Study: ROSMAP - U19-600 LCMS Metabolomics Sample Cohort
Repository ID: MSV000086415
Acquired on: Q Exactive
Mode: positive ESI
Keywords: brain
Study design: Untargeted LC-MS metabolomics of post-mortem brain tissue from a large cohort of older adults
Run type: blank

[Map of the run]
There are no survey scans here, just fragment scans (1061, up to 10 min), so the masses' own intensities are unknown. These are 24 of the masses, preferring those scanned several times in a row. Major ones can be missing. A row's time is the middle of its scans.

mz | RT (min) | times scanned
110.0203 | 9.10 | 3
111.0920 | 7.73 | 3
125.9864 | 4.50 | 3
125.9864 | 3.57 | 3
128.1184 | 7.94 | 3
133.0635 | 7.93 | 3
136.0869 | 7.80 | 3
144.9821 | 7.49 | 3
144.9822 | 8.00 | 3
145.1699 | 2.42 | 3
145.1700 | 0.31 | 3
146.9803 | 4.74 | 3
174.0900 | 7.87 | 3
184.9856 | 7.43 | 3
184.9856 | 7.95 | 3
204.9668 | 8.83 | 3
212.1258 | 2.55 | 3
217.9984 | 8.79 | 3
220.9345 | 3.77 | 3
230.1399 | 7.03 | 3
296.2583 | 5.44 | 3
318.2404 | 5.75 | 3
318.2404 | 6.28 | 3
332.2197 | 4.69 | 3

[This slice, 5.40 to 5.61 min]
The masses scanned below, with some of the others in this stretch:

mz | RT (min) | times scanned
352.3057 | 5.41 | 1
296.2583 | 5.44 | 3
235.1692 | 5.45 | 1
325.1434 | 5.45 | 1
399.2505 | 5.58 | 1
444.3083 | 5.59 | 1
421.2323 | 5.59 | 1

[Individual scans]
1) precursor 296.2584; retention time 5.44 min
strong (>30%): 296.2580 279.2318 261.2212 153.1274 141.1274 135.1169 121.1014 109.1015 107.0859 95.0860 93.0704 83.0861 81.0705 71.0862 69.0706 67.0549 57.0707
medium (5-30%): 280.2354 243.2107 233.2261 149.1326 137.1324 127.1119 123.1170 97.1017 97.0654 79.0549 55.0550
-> Ion formula C18H34NO2+; adduct and structure open.
Fragment ions:
- 55.0550 C4H7+
- 57.0707 C4H9+
- 67.0549 C5H7+
- 69.0706 C5H9+
- 71.0862 C5H11+
- 79.0549 C6H7+
- 81.0705 C6H9+
- 83.0861 C6H11+
- 93.0704 C7H9+
- 95.0860 C7H11+
- 97.0654 C6H9O+ (C12H25NO lost)
- 97.1017 C7H13+ (C11H21NO2 lost)
- 107.0859 C8H11+ (C10H23NO2 lost)
- 109.1015 C8H13+ (C10H21NO2 lost)
- 121.1014 C9H13+ (C9H21NO2 lost)
- 123.1170 C9H15+ (C9H19NO2 lost)
- 127.1119 C8H15O+ (C10H19NO lost)
- 135.1169 C10H15+ (C8H19NO2 lost)
- 137.1324 C10H17+ (C8H17NO2 lost)
- 141.1274 C9H17O+ (C9H17NO lost)
- 149.1326 C11H17+ (C7H17NO2 lost)
- 153.1274 C10H17O+ (C8H17NO lost)
- 233.2261 C17H29+ (CH5NO2 lost)
- 243.2107 C18H27+ (2 H2O + NH3 lost)
- 261.2212 C18H29O+ (H2O + NH3 lost)
- 279.2318 C18H31O2+ (NH3 lost)
- 296.2580 C18H34NO2+ (precursor)

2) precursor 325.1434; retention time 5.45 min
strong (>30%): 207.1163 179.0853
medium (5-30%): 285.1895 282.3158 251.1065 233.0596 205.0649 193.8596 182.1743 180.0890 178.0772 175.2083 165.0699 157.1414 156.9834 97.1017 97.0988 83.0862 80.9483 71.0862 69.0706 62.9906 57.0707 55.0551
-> Likely formula C20H20O4 ([M+H]+, ion C20H21O4+).
Fragment ions:
- 55.0551 C4H7+
- 57.0707 C4H9+
- 69.0706 C5H9+
- 71.0862 C5H11+
- 83.0862 C6H11+
- 97.1017 C7H13+
- 165.0699 C13H9+ (C7H12O4 lost)
- 179.0853 C14H11+ (C6H10O4 lost)
- 205.0649 C15H9O+ (C5H12O3 lost)
- 251.1065 C17H15O2+ (C3H6O2 lost)
Candidates for C20H20O4 [M+H]+, with the chance of each:
- CCOC(=O)C1(C(=O)OCC)Cc2ccccc2-c2ccccc21 (in silico) (15%)
- ethyl 9-(2-ethoxy-2-oxoethyl)fluorene-9-carboxylate, CCOC(=O)CC1(C(=O)OCC)c2ccccc2-c2ccccc21 (7%)
- diethyl 2-(9H-fluoren-9-yl)propanedioate, CCOC(=O)C(C(=O)OCC)C1c2ccccc2-c2ccccc21 (5%)
- something else (73%)

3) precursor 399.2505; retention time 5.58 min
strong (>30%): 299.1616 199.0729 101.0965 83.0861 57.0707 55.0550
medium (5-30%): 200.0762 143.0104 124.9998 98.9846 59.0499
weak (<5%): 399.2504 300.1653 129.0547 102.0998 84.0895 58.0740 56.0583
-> C18H39O7P, seen as [M+H]+; assigned to Tri(butoxyethyl)phosphate, CCCCOCCOP(=O)(OCCOCCCC)OCCOCCCC. Likely class: Organic phosphoric acids and derivatives.
Fragment ions:
- 55.0550 C4H7+
- 57.0707 C4H9+
- 59.0499 C3H7O+
- 83.0861 C6H11+
- 98.9846 H4O4P+
- 101.0965 C6H13O+
- 124.9998 C2H6O4P+
- 143.0104 C2H8O5P+
- 199.0729 C6H16O5P+
- 299.1616 C12H28O6P+ (C6H12O lost)
- 399.2504 C18H40O7P+ (precursor)
Candidates for C18H39O7P [M+H]+, with the chance of each:
- Tri(butoxyethyl)phosphate, CCCCOCCOP(=O)(OCCOCCCC)OCCOCCCC (97%)
- something else (3%)

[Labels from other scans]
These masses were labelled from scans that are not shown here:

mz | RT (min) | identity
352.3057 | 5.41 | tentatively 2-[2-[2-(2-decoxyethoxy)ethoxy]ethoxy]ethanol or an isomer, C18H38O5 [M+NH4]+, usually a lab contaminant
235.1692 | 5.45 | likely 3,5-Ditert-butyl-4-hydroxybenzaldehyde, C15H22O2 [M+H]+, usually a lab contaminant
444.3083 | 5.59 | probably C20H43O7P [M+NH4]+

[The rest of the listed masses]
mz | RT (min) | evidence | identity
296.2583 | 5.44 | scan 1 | C18H34NO2+
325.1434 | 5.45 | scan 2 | probably C20H20O4 [M+H]+
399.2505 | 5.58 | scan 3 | Tri(butoxyethyl)phosphate, C18H39O7P [M+H]+, usually a lab contaminant
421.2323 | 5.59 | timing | probably [M+Na]+ of the molecule that gives 399.2505 (Tri(butoxyethyl)phosphate), usually a lab contaminant

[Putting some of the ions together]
- At 5.58 min, 2 masses probably come from one molecule, Tri(butoxyethyl)phosphate (C18H39O7P), usually a lab contaminant: 399.2505 [M+H]+ and 421.2323 [M+Na]+.